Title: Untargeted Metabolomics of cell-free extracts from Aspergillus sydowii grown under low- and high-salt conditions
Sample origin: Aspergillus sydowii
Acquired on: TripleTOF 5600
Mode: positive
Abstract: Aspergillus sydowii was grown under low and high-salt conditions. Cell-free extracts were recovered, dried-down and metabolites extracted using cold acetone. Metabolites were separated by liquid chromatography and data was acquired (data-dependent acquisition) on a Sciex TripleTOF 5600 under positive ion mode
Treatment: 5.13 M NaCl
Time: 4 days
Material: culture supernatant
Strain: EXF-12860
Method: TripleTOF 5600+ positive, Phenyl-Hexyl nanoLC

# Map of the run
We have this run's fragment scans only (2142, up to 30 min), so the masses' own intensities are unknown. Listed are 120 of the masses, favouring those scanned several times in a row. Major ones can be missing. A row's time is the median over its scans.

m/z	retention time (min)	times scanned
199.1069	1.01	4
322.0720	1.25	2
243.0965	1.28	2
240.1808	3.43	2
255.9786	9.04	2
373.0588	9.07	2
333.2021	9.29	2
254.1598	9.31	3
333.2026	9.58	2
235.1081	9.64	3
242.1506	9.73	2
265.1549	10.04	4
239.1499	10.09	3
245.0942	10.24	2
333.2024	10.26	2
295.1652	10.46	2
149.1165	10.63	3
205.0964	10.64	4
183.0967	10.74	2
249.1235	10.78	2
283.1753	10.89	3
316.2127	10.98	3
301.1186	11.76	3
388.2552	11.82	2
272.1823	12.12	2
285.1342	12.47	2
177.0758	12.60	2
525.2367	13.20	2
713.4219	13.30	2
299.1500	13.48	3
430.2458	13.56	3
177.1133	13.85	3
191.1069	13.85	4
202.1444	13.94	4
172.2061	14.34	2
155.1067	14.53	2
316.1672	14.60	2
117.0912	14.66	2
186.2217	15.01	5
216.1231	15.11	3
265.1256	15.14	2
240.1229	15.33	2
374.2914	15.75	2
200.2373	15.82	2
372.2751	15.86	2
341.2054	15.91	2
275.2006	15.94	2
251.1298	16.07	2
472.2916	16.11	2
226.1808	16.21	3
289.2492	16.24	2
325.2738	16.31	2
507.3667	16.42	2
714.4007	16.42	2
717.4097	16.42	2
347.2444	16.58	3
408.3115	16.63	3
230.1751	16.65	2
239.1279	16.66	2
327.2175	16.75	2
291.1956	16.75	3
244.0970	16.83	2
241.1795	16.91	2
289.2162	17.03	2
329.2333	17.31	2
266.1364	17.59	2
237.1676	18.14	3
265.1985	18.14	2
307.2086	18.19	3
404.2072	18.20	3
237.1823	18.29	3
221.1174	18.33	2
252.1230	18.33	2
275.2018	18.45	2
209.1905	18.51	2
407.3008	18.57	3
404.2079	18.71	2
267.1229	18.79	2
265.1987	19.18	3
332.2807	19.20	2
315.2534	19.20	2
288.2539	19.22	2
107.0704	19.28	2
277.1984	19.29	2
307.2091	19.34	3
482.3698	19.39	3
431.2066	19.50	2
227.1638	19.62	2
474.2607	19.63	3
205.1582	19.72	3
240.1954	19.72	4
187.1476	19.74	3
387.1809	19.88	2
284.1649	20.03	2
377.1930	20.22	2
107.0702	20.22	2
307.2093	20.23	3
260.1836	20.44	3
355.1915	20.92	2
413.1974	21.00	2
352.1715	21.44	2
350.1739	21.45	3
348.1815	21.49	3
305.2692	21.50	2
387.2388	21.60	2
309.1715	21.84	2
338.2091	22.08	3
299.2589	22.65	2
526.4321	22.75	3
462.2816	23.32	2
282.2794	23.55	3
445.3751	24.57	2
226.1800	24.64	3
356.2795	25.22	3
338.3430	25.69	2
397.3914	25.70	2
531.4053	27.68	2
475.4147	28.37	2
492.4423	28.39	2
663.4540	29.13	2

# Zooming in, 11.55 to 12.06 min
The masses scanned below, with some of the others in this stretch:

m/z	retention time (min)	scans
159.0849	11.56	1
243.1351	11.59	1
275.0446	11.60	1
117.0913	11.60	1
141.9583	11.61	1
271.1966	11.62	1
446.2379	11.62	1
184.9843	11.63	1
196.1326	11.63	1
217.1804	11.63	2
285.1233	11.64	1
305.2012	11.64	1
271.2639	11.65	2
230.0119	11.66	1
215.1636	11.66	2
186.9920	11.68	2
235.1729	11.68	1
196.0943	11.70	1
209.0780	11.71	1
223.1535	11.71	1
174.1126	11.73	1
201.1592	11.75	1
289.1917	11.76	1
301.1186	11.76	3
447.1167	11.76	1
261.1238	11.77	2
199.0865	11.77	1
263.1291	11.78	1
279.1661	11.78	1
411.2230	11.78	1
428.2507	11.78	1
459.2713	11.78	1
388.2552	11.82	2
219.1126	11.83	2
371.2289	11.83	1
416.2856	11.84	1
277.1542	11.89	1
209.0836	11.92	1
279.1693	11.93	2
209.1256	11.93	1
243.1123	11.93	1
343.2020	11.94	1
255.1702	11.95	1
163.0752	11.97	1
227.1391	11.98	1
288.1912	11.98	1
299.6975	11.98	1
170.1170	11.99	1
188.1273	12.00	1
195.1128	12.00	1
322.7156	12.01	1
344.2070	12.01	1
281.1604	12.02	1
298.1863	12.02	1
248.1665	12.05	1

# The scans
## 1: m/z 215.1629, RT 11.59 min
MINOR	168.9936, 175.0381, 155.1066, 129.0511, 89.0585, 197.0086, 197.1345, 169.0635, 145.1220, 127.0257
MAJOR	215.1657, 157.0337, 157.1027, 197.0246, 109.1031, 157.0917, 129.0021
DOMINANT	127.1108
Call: Ion formula C12H23O3+; adduct and structure open. A better scan would help confirm this.

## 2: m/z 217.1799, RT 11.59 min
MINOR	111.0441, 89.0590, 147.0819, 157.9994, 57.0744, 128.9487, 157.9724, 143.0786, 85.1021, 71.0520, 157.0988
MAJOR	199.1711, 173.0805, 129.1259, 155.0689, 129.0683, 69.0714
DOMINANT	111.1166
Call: Likely formula C12H24O3 ([M+H]+, ion C12H25O3+).

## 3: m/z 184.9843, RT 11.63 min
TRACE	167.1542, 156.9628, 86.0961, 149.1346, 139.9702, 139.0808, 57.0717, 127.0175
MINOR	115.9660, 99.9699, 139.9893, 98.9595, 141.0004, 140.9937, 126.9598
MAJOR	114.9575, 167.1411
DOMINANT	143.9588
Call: Likely inorganic or metal-containing ion. Confidence 0.80.

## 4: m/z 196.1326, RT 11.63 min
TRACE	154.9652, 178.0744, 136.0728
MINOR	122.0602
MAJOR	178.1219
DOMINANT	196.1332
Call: Ion formula C11H18NO2+; adduct and structure open. Confidence 1.00.
Assigned peaks: 122.0602: C7H8NO+ (loss of C4H10O) | 178.1219: C11H16NO+ (loss of H2O) | 196.1332: C11H18NO2+ precursor

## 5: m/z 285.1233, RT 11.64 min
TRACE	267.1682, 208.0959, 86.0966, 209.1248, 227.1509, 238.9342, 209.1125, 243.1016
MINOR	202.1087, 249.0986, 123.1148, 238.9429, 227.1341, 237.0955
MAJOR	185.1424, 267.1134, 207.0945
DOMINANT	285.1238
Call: Best ion formula, uncertain: C16H17N2O3+.

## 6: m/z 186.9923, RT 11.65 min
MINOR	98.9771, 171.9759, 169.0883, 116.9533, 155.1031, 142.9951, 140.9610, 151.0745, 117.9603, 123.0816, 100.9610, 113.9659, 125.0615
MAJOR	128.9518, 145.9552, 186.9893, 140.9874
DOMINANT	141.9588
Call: Likely inorganic or metal-containing ion. Confidence 0.80.

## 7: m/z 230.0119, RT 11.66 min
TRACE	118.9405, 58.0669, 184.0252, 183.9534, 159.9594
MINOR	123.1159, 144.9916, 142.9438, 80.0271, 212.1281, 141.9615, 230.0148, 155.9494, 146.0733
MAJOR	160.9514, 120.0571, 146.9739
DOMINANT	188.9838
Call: Likely inorganic or metal-containing ion. Confidence 0.80.

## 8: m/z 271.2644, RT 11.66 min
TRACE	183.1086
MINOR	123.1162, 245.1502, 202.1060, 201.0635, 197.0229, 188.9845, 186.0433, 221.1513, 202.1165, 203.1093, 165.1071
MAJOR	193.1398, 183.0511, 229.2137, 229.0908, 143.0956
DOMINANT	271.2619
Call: Best ion formula, uncertain: C17H35O2+.

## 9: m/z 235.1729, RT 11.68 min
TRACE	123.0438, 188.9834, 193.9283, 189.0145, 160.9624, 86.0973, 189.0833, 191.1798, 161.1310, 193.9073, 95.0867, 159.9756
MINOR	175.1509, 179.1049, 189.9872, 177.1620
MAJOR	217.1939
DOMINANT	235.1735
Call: Mass differences fit C2H4O2 to 175.1509.

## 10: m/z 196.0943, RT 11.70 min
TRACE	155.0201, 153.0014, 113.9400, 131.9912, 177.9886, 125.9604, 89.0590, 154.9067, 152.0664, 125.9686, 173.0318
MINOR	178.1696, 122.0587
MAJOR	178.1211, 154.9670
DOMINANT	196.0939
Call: Ion formula C8H15NNaO3+; adduct and structure open. Another ion of the same compound would help confirm this.

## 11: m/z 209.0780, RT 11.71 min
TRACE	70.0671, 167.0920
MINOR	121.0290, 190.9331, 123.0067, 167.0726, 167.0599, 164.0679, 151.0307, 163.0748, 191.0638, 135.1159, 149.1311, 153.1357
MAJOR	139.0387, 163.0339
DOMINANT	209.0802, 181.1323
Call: Best ion formula, uncertain: C9H14NaO4+. Another ion of the same compound would help confirm this.

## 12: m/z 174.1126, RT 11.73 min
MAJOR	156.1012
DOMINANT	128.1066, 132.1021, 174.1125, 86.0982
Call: Tentatively N-acetyl-l-leucine, CC(=O)NC(CC(C)C)C(=O)O or a related isomer (C8H15NO3, [M+H]+). Confidence 0.52. Likely class: Carboxylic acids and derivatives.
Assigned peaks: 128.1066: C7H14NO+ (loss of CH2O2) | 132.1021: C6H14NO2+ (loss of C2H2O) | 156.1012: C8H14NO2+ (loss of H2O) | 174.1125: C8H16NO3+ precursor

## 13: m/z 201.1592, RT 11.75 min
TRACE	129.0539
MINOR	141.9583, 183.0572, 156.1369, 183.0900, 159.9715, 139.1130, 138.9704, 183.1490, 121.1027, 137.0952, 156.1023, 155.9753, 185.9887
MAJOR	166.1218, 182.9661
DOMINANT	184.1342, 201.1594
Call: Best ion formula, uncertain: C10H21N2O2+. Confidence 0.60.
Assigned peaks: 137.0952: C9H13O+ | 139.1130: C9H15O+ (loss of CH6N2O) | 156.1023: C8H14NO2+ (loss of C2H7N) | 166.1218: C10H16NO+ (loss of H2O + NH3) | 183.1490: C10H19N2O+ (loss of H2O) | 184.1342: C10H18NO2+ (loss of NH3) | 201.1594: C10H21N2O2+ precursor

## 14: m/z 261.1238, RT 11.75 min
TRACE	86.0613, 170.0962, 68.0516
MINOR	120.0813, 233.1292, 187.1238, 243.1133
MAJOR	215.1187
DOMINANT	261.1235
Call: Ion formula C14H17N2O3+; adduct and structure open. Confidence 1.00.
Assigned peaks: 86.0613: C4H8NO+ | 120.0813: C8H10N+ | 170.0962: C12H12N+ (loss of C2H5NO3) | 187.1238: C12H15N2+ (loss of C2H2O3) | 215.1187: C13H15N2O+ (loss of CH2O2) | 233.1292: C13H17N2O2+ (loss of CO) | 243.1133: C14H15N2O2+ (loss of H2O) | 261.1235: C14H17N2O3+ precursor

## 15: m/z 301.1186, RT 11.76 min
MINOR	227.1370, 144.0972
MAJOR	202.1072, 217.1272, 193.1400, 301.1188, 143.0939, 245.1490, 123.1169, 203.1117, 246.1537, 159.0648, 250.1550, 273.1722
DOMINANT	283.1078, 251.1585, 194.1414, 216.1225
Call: Ion formula C16H17N2O4+; adduct and structure open. A better scan would help confirm this.

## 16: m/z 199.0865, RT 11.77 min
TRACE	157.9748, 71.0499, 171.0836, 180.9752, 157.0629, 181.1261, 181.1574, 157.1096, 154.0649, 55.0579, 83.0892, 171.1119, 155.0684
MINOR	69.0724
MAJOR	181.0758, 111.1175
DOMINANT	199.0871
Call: Mass differences fit H2O to 181.0758. Fragments with one fitting formula: 71.0499 C4H7O+.

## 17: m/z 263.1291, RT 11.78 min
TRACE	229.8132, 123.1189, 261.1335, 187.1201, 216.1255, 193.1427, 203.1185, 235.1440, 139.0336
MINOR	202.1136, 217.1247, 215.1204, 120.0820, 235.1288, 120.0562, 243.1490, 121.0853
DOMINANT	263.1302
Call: Mass differences fit CH2O2 to 217.1247. Fragments with one fitting formula: 121.0853 C5H13O3+, 120.0820 C8H10N+. Often a marker: 120.0820 (phenylalanine immonium); isomers are possible.

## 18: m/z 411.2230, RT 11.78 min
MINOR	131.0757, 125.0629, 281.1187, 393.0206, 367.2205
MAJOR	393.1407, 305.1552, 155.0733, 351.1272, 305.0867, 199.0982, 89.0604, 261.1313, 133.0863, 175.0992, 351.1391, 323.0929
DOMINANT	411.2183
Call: Fragments with one fitting formula: 89.0604 C4H9O2+. Often a marker: 89.0604 (polyethylene glycol unit); isomers are possible.

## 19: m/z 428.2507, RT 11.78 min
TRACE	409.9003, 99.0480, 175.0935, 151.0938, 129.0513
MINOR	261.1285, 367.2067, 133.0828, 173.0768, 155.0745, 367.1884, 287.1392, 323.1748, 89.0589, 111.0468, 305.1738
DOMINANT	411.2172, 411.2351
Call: Best ion formula, uncertain: C18H38NO10+. Another ion of the same compound would help confirm this. Much of the strong signal is not assigned to this ion.

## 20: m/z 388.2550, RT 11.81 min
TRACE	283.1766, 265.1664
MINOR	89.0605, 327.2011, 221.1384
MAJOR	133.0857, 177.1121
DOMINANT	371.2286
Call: Best structure, with high confidence: Octaethylene glycol, OCCOCCOCCOCCOCCOCCOCCOCCO (C16H34O9, [M+NH4]+). Confidence 0.91.
Structure candidates for C16H34O9 [M+NH4]+, most likely first: Octaethylene glycol, OCCOCCOCCOCCOCCOCCOCCOCCO: 91% | other: 9%
Assigned peaks: 89.0605: C4H9O2+ | 133.0857: C6H13O3+ | 177.1121: C8H17O4+ | 327.2011: C14H31O8+ (loss of C2H7NO) | 371.2286: C16H35O9+ (loss of NH3)

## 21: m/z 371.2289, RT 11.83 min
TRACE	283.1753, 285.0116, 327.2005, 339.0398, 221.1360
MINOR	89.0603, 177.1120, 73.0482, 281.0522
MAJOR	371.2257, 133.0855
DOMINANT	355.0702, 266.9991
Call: Elutes with scan 20, and together they fit one molecule, C16H34O9, as [M+NH4]+ there and [M+H]+ here. From this scan alone: Likely siloxane background ion. Confidence 0.95.

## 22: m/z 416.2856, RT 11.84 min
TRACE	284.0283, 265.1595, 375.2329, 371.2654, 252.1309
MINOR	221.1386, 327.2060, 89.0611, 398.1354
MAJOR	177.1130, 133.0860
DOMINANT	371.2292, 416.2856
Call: Mass differences fit C2H7N to 371.2292. Fragments with one fitting formula: 89.0611 C4H9O2+.

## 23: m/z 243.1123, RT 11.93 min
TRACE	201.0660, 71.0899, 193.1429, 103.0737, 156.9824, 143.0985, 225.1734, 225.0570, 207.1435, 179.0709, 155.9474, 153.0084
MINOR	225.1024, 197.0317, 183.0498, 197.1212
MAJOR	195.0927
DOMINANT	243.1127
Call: Best ion formula, uncertain: C14H15N2O2+. Confidence 0.87.
Assigned peaks: 195.0927: C13H11N2+ (loss of CH4O2) | 201.0660: C11H9N2O2+ (loss of C3H6) | 225.1024: C14H13N2O+ (loss of H2O) | 243.1127: C14H15N2O2+ precursor

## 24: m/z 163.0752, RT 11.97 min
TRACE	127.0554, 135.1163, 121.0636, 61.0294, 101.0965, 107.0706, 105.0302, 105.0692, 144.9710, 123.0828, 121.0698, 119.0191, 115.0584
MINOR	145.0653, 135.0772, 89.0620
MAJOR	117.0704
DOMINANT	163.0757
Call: Best ion formula, uncertain: C10H11O2+. The call may need more than this one scan. Confidence 0.55.
Assigned peaks: 61.0294: C2H5O2+ | 105.0692: C8H9+ (loss of C2H2O2) | 117.0704: C9H9+ (loss of CH2O2) | 127.0554: C10H7+ (loss of 2 H2O) | 145.0653: C10H9O+ (loss of H2O) | 163.0757: C10H11O2+ precursor

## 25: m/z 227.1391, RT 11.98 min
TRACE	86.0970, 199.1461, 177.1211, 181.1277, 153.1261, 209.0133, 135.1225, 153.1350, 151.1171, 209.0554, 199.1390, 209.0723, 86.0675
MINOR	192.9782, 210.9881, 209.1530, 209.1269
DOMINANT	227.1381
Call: Best ion formula, uncertain: C11H19N2O3+. Another ion of the same compound would help confirm this.

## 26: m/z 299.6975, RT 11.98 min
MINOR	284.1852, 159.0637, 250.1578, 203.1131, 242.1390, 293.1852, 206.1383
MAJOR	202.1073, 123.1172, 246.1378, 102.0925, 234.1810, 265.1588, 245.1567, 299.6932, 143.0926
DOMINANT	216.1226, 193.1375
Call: Not annotated.

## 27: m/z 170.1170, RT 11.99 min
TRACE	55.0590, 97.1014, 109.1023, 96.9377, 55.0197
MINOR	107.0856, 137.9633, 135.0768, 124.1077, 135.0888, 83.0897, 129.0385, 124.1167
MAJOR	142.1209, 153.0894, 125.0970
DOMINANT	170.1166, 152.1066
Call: Ion formula C9H16NO2+; adduct and structure open. A better scan would help confirm this. Confidence 0.98.
Assigned peaks: 97.1014: C7H13+ (loss of C2H3NO2) | 107.0856: C8H11+ (loss of CH5NO2) | 109.1023: C8H13+ (loss of CH3NO2) | 125.0970: C8H13O+ (loss of CH3NO) | 152.1066: C9H14NO+ (loss of H2O) | 170.1166: C9H16NO2+ precursor

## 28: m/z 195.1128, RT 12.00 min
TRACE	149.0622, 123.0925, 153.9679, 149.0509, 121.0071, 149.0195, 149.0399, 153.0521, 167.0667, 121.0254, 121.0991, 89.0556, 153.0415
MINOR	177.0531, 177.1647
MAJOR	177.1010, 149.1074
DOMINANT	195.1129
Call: Ion formula C10H15N2O2+; adduct and structure open. A better scan would help confirm this.

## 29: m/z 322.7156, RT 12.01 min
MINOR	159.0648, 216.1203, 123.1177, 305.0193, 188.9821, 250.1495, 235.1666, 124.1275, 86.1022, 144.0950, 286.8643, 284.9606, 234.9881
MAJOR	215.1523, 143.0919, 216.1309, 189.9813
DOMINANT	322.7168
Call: Unknown.

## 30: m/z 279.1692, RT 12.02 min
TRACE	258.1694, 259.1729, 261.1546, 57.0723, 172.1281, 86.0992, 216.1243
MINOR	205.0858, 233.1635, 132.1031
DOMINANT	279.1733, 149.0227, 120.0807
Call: Likely formula C15H22N2O3 ([M+H]+, ion C15H23N2O3+). Confidence 0.95. Likely class: Carboxylic acids and derivatives.
Structure candidates for C15H22N2O3 [M+H]+, most likely first: H-Leu-Phe-OH, CC(C)CC(N)C(=O)NC(Cc1ccccc1)C(=O)O: 5% | H-Phe-Leu-OH, CC(C)CC(NC(=O)C(N)Cc1ccccc1)C(=O)O: 5% | other: 90%
Assigned peaks: 120.0807: C8H10N+ | 132.1031: C6H14NO2+ | 149.0227: C8H5O3+ | 205.0858: C12H13O3+ (loss of C3H10N2) | 279.1733: C15H23N2O3+ precursor

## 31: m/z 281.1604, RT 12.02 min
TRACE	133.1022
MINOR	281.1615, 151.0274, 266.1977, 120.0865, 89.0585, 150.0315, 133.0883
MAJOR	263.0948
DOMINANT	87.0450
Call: Ion formula C12H25O7+; adduct and structure open. Another ion of the same compound would help confirm this. Confidence 0.95.
Assigned peaks: 87.0450: C4H7O2+ | 281.1615: C12H25O7+ precursor

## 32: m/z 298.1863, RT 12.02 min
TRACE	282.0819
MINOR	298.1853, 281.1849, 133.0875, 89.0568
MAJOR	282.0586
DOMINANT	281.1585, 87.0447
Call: Likely formula C12H24O7 ([M+NH4]+, ion C12H28NO7+). Confidence 0.93.
Structure candidates for C12H24O7 [M+NH4]+, most likely first: CC(=O)OCCOCCOCCOCCOCCO (in silico): 14% | O=CCOCCOCCOCCOCCOCCO: 10% | other: 76%
Assigned peaks: 87.0447: C4H7O2+ | 281.1585: C12H25O7+ (loss of NH3) | 298.1853: C12H28NO7+ precursor

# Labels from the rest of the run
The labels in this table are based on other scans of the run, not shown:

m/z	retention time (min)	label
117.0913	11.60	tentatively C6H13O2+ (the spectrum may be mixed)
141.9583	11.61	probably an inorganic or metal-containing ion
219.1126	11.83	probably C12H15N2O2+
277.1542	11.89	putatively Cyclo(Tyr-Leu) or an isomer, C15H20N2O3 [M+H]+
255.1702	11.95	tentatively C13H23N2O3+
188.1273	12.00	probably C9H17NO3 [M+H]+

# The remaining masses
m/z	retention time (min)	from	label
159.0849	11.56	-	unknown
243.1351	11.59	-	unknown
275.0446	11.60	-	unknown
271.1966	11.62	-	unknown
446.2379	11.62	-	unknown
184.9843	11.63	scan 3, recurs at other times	probably an inorganic or metal-containing ion (perhaps background, or a peak's tail)
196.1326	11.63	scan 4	C11H18NO2+
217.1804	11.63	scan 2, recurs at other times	probably C12H24O3 [M+H]+ (perhaps background, or a peak's tail)
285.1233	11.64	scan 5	tentatively C16H17N2O3+
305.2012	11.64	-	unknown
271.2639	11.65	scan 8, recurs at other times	tentatively C17H35O2+ (perhaps background, or a peak's tail)
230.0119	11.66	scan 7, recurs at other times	probably an inorganic or metal-containing ion (perhaps background, or a peak's tail)
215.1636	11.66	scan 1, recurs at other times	probably C12H23O3+ (perhaps background, or a peak's tail)
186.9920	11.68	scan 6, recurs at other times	probably an inorganic or metal-containing ion (perhaps background, or a peak's tail)
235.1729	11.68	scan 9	unknown
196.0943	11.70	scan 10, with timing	probably [M+Na]+ of the molecule that gives 174.1126 (tentatively N-acetyl-l-leucine or an isomer)
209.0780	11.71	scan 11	tentatively C9H14NaO4+
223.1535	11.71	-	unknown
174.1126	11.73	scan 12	tentatively N-acetyl-l-leucine or an isomer, C8H15NO3 [M+H]+
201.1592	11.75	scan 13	tentatively C10H21N2O2+
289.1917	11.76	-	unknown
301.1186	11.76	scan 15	probably C16H17N2O4+
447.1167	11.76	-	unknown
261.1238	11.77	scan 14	C14H17N2O3+
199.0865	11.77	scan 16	unknown
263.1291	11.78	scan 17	unknown
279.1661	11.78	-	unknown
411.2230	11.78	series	likely a PEG-type polymer or detergent, one of a series 44.026 Da apart in neutral mass
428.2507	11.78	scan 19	tentatively C18H38NO10+ (the spectrum may be mixed)
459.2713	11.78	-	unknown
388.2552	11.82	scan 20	Octaethylene glycol, C16H34O9 [M+NH4]+, usually a lab contaminant
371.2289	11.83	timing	probably [M+H]+ of the molecule that gives 388.2552 (Octaethylene glycol), usually a lab contaminant
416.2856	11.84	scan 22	unknown
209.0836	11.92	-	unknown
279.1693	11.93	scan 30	probably C15H22N2O3 [M+H]+
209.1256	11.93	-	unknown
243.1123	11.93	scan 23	tentatively C14H15N2O2+
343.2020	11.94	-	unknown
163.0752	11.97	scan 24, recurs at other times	tentatively C10H11O2+ (perhaps background, or a peak's tail)
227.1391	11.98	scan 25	tentatively C11H19N2O3+
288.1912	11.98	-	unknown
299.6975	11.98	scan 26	unknown
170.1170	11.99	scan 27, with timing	probably [M+H-H2O]+ of the molecule that gives 188.1273 (C9H17NO3)
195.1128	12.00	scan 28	probably C10H15N2O2+
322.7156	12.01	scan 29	unknown
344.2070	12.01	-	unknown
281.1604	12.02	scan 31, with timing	probably [M+H]+ of the molecule that gives 298.1863 (C12H24O7)
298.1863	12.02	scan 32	probably C12H24O7 [M+NH4]+
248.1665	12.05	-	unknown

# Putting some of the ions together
- At 11.73 min, 2 masses probably come from one molecule, tentatively N-acetyl-l-leucine or an isomer (C8H15NO3): 174.1126 [M+H]+ and 196.0943 [M+Na]+.
- At 11.82 min, 2 masses probably come from one molecule, Octaethylene glycol (C16H34O9), usually a lab contaminant: 388.2552 [M+NH4]+ and 371.2289 [M+H]+.
- At 12.00 min, 2 masses probably come from one molecule, C9H17NO3: 188.1273 [M+H]+ and 170.1170 [M+H-H2O]+.
- At 12.02 min, 2 masses probably come from one molecule, C12H24O7: 298.1863 [M+NH4]+ and 281.1604 [M+H]+.